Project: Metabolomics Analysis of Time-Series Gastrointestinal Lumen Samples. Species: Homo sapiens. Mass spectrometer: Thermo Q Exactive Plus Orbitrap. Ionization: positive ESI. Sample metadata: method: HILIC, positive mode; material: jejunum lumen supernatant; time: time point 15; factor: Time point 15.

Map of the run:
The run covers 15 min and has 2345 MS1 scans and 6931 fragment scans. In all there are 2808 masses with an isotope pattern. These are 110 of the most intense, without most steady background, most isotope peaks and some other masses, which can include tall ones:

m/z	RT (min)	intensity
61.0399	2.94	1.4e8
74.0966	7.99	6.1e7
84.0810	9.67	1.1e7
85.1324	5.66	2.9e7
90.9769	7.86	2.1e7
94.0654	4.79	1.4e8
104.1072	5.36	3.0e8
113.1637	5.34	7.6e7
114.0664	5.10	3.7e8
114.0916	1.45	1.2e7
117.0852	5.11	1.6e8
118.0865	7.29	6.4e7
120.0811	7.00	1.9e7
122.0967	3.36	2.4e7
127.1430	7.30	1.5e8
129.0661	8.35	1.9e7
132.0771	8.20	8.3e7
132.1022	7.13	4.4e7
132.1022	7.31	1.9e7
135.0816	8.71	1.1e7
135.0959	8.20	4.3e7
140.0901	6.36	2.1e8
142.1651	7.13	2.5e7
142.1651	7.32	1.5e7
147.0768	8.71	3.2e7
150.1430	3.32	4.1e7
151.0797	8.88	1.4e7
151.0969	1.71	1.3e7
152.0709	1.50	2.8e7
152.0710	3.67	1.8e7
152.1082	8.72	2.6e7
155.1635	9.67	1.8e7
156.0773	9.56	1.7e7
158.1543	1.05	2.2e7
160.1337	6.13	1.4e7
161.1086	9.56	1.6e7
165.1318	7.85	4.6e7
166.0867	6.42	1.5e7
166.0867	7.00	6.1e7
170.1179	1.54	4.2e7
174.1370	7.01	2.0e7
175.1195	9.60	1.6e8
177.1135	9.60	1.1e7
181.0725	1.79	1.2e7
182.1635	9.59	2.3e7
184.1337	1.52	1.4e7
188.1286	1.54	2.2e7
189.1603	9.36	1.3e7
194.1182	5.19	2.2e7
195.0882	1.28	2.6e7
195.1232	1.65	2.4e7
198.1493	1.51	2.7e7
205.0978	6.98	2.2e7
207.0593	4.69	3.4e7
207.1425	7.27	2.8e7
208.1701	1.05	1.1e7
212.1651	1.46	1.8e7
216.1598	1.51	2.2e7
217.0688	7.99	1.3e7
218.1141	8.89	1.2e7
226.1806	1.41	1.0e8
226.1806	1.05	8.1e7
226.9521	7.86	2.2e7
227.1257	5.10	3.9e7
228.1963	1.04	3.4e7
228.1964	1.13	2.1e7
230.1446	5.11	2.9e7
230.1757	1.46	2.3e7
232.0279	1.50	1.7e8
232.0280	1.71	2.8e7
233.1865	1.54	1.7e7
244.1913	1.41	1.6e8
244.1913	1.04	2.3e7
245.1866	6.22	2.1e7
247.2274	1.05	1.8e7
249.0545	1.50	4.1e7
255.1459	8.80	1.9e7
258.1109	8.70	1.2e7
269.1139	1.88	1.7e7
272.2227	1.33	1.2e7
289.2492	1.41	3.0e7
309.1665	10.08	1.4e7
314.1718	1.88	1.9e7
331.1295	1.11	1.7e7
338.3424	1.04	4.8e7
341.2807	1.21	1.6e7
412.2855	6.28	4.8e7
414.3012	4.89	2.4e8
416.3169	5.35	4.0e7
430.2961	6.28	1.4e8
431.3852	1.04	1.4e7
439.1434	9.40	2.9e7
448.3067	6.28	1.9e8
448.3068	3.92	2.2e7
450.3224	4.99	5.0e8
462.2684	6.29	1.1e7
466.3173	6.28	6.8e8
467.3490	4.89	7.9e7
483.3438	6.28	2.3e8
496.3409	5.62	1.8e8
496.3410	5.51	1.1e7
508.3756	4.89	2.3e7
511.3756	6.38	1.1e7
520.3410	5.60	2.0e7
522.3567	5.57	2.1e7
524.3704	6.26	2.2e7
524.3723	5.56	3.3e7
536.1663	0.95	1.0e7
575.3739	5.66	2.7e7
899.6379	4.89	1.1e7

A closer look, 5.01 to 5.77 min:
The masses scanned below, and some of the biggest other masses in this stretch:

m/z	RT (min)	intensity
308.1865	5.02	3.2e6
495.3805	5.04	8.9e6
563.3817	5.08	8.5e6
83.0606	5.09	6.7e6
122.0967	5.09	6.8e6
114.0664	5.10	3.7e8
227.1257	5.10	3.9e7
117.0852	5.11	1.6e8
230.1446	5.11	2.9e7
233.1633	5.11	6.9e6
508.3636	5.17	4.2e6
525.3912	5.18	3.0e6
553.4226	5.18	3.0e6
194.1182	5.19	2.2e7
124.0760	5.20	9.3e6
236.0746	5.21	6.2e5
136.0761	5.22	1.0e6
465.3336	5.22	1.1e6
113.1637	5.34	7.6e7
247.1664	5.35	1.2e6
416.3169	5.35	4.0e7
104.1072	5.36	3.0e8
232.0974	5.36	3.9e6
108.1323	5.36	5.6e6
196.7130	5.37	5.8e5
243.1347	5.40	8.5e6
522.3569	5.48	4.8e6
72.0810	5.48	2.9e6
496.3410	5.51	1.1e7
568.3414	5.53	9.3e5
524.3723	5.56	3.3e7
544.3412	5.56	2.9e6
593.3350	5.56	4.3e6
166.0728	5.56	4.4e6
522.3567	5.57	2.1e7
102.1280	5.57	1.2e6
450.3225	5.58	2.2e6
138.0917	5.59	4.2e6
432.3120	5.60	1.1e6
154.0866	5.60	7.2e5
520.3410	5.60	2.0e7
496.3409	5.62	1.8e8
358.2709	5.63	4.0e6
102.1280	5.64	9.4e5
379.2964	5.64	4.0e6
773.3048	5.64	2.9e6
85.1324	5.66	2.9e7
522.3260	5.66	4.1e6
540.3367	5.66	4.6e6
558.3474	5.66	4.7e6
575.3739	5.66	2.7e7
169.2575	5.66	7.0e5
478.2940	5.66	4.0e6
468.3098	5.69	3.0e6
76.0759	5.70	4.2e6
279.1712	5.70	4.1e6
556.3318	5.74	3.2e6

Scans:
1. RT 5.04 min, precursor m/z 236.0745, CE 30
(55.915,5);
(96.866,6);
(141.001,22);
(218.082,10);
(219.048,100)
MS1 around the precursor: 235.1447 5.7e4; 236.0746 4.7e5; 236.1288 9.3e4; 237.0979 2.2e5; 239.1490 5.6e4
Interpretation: [M+NH4]+ of C12H10O2S, probably Diphenylsulfone, O=S(=O)(c1ccccc1)c1ccccc1.
Ranked candidates for C12H10O2S [M+NH4]+:
- Diphenylsulfone, O=S(=O)(c1ccccc1)c1ccccc1: 88%
- none of these: 12%
Peak assignments:
- 141.001 C6H5O2S+ loss of C6H9N
- 219.048 C12H11O2S+ loss of NH3

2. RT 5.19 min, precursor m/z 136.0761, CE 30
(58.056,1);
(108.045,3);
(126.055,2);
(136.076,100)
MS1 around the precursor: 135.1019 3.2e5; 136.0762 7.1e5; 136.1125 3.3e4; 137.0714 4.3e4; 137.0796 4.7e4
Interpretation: Composition C8H10NO+; not identified further. May be an in-source fragment.

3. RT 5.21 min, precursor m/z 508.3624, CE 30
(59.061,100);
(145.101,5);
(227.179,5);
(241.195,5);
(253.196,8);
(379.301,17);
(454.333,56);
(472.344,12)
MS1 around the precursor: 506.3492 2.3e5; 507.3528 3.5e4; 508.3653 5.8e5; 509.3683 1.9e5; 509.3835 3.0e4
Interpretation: Ion C29H50NO6+, likely [M+H]+ of C29H49NO6; structure open. Much of the strong signal is not assigned to this ion.

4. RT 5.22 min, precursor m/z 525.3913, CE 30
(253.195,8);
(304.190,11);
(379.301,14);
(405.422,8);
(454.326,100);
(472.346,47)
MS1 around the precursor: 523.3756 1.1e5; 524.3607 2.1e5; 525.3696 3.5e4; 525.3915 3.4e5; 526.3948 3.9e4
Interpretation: Comes out with scan 3, and the two masses fit one molecule, C29H49NO6, as [M+H]+ there and [M+NH4]+ here. That would make the ion C29H53N2O6+.

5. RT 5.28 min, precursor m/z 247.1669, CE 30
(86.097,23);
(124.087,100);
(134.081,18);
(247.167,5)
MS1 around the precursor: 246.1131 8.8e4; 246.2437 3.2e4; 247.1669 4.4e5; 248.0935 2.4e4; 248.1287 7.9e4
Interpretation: Ion formula probably C12H19N6+.
Peak assignments:
- 86.097 C5H12N+ loss of C7H7N5
- 124.087 C6H10N3+ loss of C6H9N3
- 247.167 precursor

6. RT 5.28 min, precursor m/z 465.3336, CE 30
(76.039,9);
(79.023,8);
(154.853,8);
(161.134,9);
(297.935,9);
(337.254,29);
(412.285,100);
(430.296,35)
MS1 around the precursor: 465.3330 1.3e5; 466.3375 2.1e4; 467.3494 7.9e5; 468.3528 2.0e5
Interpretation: Ion C26H45N2O5+, likely [M+NH4]+ of C26H41NO5; structure open.
Peak assignments:
- 76.039 C2H6NO2+
- 337.254 C24H33O+
- 412.285 C26H38NO3+ loss of 2 H2O + NH3
- 430.296 C26H40NO4+ loss of H2O + NH3

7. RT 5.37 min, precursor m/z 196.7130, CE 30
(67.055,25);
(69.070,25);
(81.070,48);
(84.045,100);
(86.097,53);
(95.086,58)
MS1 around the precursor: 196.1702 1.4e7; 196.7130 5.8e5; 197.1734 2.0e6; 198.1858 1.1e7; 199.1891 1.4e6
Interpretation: Unassigned. The spectrum may be mixed.

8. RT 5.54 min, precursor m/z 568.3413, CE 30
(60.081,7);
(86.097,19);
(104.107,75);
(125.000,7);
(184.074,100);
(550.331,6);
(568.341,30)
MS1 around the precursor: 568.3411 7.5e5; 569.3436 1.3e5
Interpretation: [M+H]+ of LPC 22:6, C30H50NO7P (rule-based lipid annotation).
Peak assignments:
- 60.081 C3H10N+
- 86.097 C5H12N+
- 104.107 C5H14NO+
- 125.000 C2H6O4P+
- 184.074 C5H15NO4P+
- 550.331 C30H49NO6P+ loss of H2O
- 568.341 precursor

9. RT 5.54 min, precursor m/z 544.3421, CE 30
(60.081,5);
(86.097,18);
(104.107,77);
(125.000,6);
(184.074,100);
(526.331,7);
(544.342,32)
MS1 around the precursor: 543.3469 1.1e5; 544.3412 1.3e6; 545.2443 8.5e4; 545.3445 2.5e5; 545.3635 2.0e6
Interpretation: Level 3: LPC 20:4 | C28H50NO7P | [M+H]+.
Peak assignments:
- 60.081 C3H10N+
- 86.097 C5H12N+
- 104.107 C5H14NO+
- 125.000 C2H6O4P+
- 184.074 C5H15NO4P+
- 526.331 C28H49NO6P+ loss of H2O
- 544.342 precursor

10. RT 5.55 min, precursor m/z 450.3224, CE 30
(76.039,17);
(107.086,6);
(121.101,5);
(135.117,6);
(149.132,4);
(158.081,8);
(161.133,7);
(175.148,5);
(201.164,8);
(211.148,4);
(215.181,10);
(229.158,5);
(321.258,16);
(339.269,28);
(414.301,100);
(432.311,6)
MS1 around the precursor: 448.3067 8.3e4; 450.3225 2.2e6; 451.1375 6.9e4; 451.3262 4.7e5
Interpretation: Level 2: Glycoursodeoxycholic acid | C26H43NO5 | [M+H]+ | CC(CCC(=O)NCC(=O)O)C1CCC2C3C(O)CC4CC(O)CCC4(C)C3CCC12C Alternative with the same formula: glycodeoxycholic acid (CC(CCC(=O)NCC(=O)O)C1CCC2C3CCC4CC(O)CCC4(C)C3CC(O)C12C).
Peak assignments:
- 76.039 C2H6NO2+
- 107.086 C8H11+
- 121.101 C9H13+
- 135.117 C10H15+
- 149.132 C11H17+
- 158.081 C7H12NO3+
- 161.133 C12H17+
- 175.148 C13H19+
- 201.164 C15H21+
- 211.148 C16H19+
- 215.181 C16H23+
- 229.158 C16H21O+
- 321.258 C24H33+
- 339.269 C24H35O+
- 414.301 C26H40NO3+ loss of 2 H2O
- 432.311 C26H42NO4+ loss of H2O

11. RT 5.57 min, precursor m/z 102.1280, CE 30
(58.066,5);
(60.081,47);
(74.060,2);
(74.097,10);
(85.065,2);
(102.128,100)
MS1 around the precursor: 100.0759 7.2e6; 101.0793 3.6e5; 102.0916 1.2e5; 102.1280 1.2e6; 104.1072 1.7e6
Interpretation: Composition C6H16N+; not identified further. Class: Organonitrogen compounds.
Peak assignments:
- 58.066 C3H8N+ loss of C3H8
- 60.081 C3H10N+ loss of C3H6
- 74.097 C4H12N+ loss of C2H4
- 102.128 precursor

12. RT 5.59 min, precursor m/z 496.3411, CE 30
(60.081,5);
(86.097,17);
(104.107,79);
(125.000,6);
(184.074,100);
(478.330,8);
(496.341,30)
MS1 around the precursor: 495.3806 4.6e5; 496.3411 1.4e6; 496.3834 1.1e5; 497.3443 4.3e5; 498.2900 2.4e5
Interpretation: Fragments are those of a lysophosphatidylcholine. Mass fits LPC 16:0, C24H50NO7P, as [M+H]+.
Peak assignments:
- 60.081 C3H10N+
- 86.097 C5H12N+
- 104.107 C5H14NO+
- 125.000 C2H6O4P+
- 184.074 C5H15NO4P+
- 478.330 C24H49NO6P+ loss of H2O
- 496.341 precursor

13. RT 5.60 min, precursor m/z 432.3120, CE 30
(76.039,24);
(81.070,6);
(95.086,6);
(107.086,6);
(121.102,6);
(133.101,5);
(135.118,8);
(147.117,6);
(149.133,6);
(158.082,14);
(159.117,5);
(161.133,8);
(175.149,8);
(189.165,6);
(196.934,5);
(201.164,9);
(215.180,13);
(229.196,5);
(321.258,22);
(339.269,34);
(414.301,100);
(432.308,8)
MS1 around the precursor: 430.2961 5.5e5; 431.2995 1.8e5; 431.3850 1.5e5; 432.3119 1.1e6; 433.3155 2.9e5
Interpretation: [M+H-H2O]+ of Glycoursodeoxycholic acid (C26H43NO5); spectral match. CC(CCC(=O)NCC(=O)O)C1CCC2C3C(O)CC4CC(O)CCC4(C)C3CCC12C. Class: Lipids and lipid-like molecules / Steroids and steroid derivatives.
Peak assignments:
- 76.039 C2H6NO2+
- 81.070 C6H9+
- 95.086 C7H11+
- 107.086 C8H11+
- 121.102 C9H13+
- 133.101 C10H13+
- 135.118 C10H15+
- 147.117 C11H15+
- 149.133 C11H17+
- 158.082 C7H12NO3+
- 159.117 C12H15+
- 161.133 C12H17+
- 175.149 C13H19+
- 189.165 C14H21+
- 201.164 C15H21+
- 215.180 C16H23+
- 229.196 C17H25+
- 321.258 C24H33+
- 339.269 C24H35O+ loss of C2H7NO3
- 414.301 C26H40NO3+ loss of H2O
- 432.308 precursor

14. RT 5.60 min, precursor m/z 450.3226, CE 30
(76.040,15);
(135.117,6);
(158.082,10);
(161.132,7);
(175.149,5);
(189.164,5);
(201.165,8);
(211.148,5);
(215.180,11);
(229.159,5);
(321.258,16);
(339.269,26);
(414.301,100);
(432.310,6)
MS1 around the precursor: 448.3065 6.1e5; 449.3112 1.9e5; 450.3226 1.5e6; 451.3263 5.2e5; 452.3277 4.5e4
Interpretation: [M+H]+, C26H43NO5, CC(CCC(=O)NCC(=O)O)C1CCC2C3C(O)CC4CC(O)CCC4(C)C3CCC12C, Glycoursodeoxycholic acid [level 2] Alternative with the same formula: glycodeoxycholic acid (CC(CCC(=O)NCC(=O)O)C1CCC2C3CCC4CC(O)CCC4(C)C3CC(O)C12C).
Peak assignments:
- 76.040 C2H6NO2+
- 135.117 C10H15+
- 158.082 C7H12NO3+
- 161.132 C12H17+
- 175.149 C13H19+
- 189.164 C14H21+
- 201.165 C15H21+
- 215.180 C16H23+
- 229.159 C16H21O+
- 321.258 C24H33+
- 339.269 C24H35O+
- 414.301 C26H40NO3+ loss of 2 H2O

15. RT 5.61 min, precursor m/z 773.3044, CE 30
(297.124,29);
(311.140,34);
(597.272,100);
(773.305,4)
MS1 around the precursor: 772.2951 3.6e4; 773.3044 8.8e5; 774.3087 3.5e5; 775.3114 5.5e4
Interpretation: Ion C40H45N4O12+, likely [M+H]+ of C40H44N4O12; structure open. Class: Tetrapyrroles and derivatives.
Ranked candidates for C40H44N4O12 [M+H]+:
- C=CC1=C(C)C(C=c2[nH]c(=Cc3[nH]c(C=C4NC(=O)C(C)=C4C=C)c(C)c3CCC(=O)OC3OC(C(=O)O)C(O)C(O)C3O)c(CCC(=O)OC)c2C)=NC1=O (in silico): 7%
- C=CC1=C(C)C(=Cc2[nH]c(C=c3[nH]c(=CC4=NC(=O)C(C)=C4C=C)c(C)c3CCC(=O)OC)c(CCC(=O)OC3OC(C(=O)O)C(O)C(O)C3O)c2C)NC1=O (in silico): 4%
- none of these: 89%
Peak assignments:
- 297.124 C17H17N2O3+
- 311.140 C18H19N2O3+
- 597.272 C34H37N4O6+ loss of C6H8O6
- 773.305 precursor

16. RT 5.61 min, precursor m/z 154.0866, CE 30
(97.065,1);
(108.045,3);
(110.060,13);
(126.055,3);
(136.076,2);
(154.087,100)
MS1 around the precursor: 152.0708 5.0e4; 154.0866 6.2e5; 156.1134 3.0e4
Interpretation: Composition C8H12NO2+; not identified further.
Peak assignments:
- 97.065 C6H9O+ loss of C2H3NO
- 108.045 C6H6NO+ loss of C2H6O
- 110.060 C6H8NO+ loss of C2H4O
- 126.055 C6H8NO2+ loss of C2H4
- 136.076 C8H10NO+ loss of H2O
- 154.087 precursor

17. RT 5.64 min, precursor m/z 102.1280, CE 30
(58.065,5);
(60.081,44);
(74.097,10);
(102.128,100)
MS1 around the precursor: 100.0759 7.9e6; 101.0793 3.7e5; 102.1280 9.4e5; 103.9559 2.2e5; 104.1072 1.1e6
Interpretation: Composition C6H16N+; not identified further.
Peak assignments:
- 58.065 C3H8N+ loss of C3H8
- 60.081 C3H10N+ loss of C3H6
- 74.097 C4H12N+ loss of C2H4
- 102.128 precursor

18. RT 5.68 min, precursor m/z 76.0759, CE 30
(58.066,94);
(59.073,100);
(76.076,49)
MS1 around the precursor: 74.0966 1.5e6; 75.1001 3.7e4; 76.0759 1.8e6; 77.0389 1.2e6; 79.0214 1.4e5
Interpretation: [M+H]+ of C3H9NO: Trimethylamine N-oxide, C[N+](C)(C)[O-]. Class: Organonitrogen compounds.
Ranked candidates for C3H9NO [M+H]+:
- Trimethylamine N-oxide, C[N+](C)(C)[O-]: 90%
- none of these: 10%
Peak assignments:
- 58.066 C3H8N+ loss of H2O
- 76.076 precursor

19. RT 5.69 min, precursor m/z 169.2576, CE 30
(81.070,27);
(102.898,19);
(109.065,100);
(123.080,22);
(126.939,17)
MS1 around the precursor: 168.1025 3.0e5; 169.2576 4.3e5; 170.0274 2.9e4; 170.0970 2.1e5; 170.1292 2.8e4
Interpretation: No confident match or formula.

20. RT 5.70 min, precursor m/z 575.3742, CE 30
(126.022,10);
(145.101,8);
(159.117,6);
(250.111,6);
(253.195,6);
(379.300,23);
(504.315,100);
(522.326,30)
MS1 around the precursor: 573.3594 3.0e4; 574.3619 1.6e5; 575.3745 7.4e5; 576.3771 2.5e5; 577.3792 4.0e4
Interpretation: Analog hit: trihydroxycholestanoic acid | CC(CCCC(C)C1CCC2C3C(O)CC4CC(O)CCC4(C)C3CC(O)C12C)C(=O)O | [M+NH4]+ | delta +107.0041 | +C2H5NO2S. Formula C29H51NO7S, [M+NH4]+. The scaffold is a hypothesis.
Peak assignments:
- 145.101 C11H13+
- 159.117 C12H15+
- 253.195 C19H25+
- 504.315 C29H46NO4S+
- 522.326 C29H48NO5S+ loss of 2 H2O + NH3

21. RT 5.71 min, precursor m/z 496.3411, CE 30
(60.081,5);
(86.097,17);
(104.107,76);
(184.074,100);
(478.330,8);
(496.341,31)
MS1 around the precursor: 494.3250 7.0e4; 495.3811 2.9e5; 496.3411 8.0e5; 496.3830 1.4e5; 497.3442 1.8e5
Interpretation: lysophosphatidylcholine; LPC 16:0; C24H50NO7P; [M+H]+.
Peak assignments:
- 60.081 C3H10N+
- 86.097 C5H12N+
- 104.107 C5H14NO+
- 184.074 C5H15NO4P+
- 478.330 C24H49NO6P+ loss of H2O
- 496.341 precursor

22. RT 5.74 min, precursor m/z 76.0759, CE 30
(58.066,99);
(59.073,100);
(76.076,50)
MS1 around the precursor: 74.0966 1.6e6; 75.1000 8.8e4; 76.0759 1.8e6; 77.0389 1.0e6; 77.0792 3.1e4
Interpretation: [M+H]+ of C3H9NO, probably Trimethylamine N-oxide, C[N+](C)(C)[O-].
Ranked candidates for C3H9NO [M+H]+:
- Trimethylamine N-oxide, C[N+](C)(C)[O-]: 90%
- none of these: 10%
Peak assignments:
- 58.066 C3H8N+ loss of H2O
- 76.076 precursor

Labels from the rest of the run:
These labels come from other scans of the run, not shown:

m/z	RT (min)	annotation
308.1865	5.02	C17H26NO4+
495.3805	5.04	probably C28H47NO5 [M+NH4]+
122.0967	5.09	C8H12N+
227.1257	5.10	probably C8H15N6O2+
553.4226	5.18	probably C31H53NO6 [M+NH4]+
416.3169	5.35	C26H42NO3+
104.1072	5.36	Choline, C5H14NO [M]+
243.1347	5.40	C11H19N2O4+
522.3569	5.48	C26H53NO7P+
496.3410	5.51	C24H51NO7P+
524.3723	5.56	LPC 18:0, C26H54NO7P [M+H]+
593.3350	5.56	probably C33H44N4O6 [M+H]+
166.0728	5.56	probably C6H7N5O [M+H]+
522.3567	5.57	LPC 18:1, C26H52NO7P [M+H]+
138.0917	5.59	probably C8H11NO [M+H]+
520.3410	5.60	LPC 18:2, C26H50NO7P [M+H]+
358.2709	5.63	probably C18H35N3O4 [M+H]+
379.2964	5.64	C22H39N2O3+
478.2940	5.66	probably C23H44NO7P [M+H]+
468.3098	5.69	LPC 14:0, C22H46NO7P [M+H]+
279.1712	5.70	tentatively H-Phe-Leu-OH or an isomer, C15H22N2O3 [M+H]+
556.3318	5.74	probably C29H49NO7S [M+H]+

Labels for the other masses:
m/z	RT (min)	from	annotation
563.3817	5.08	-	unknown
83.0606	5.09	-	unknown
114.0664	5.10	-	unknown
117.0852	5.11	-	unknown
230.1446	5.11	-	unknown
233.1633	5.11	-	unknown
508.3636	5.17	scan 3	probably C29H49NO6 [M+H]+ (the spectrum may be mixed)
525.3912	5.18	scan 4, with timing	probably [M+NH4]+ of the molecule that gives 508.3636 (C29H49NO6)
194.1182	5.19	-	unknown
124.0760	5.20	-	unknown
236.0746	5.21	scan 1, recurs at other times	likely Diphenylsulfone, C12H10O2S [M+NH4]+, usually a lab contaminant (perhaps background, or a peak's tail)
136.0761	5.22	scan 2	probably C8H10NO+
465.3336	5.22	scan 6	probably C26H41NO5 [M+NH4]+
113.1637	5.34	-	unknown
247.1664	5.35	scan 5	tentatively C12H19N6+
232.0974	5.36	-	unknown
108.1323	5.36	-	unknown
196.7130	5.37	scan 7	unknown
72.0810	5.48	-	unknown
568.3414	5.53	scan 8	LPC 22:6, C30H50NO7P [M+H]+
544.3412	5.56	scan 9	LPC 20:4, C28H50NO7P [M+H]+
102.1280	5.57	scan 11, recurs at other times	C6H16N+ (perhaps background, or a peak's tail)
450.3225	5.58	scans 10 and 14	putatively Glycoursodeoxycholic acid or an isomer, C26H43NO5 [M+H]+
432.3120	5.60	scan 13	putatively Glycoursodeoxycholic acid, C26H43NO5 [M+H-H2O]+
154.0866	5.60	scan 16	C8H12NO2+
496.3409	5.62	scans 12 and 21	LPC 16:0, C24H50NO7P [M+H]+
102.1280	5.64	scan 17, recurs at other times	C6H16N+ (perhaps background, or a peak's tail)
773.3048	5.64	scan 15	probably C40H44N4O12 [M+H]+
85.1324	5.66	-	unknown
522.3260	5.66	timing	probably [M+H-2H2O]+ of the molecule that gives 575.3739 (C29H51NO7S)
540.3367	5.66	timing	probably [M+H-H2O]+ of the molecule that gives 575.3739 (C29H51NO7S)
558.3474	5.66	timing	probably [M+H]+ of the molecule that gives 575.3739 (C29H51NO7S)
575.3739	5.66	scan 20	probably C29H51NO7S [M+NH4]+
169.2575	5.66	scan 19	unknown
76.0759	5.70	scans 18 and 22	Trimethylamine N-oxide, C3H9NO [M+H]+

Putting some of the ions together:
- At 5.17 min, 2 masses probably come from one molecule, C29H49NO6: 508.3636 [M+H]+ and 525.3912 [M+NH4]+.
- At 5.66 min, 4 masses probably come from one molecule, C29H51NO7S: 575.3739 [M+NH4]+, 558.3474 [M+H]+, 540.3367 [M+H-H2O]+ and 522.3260 [M+H-2H2O]+.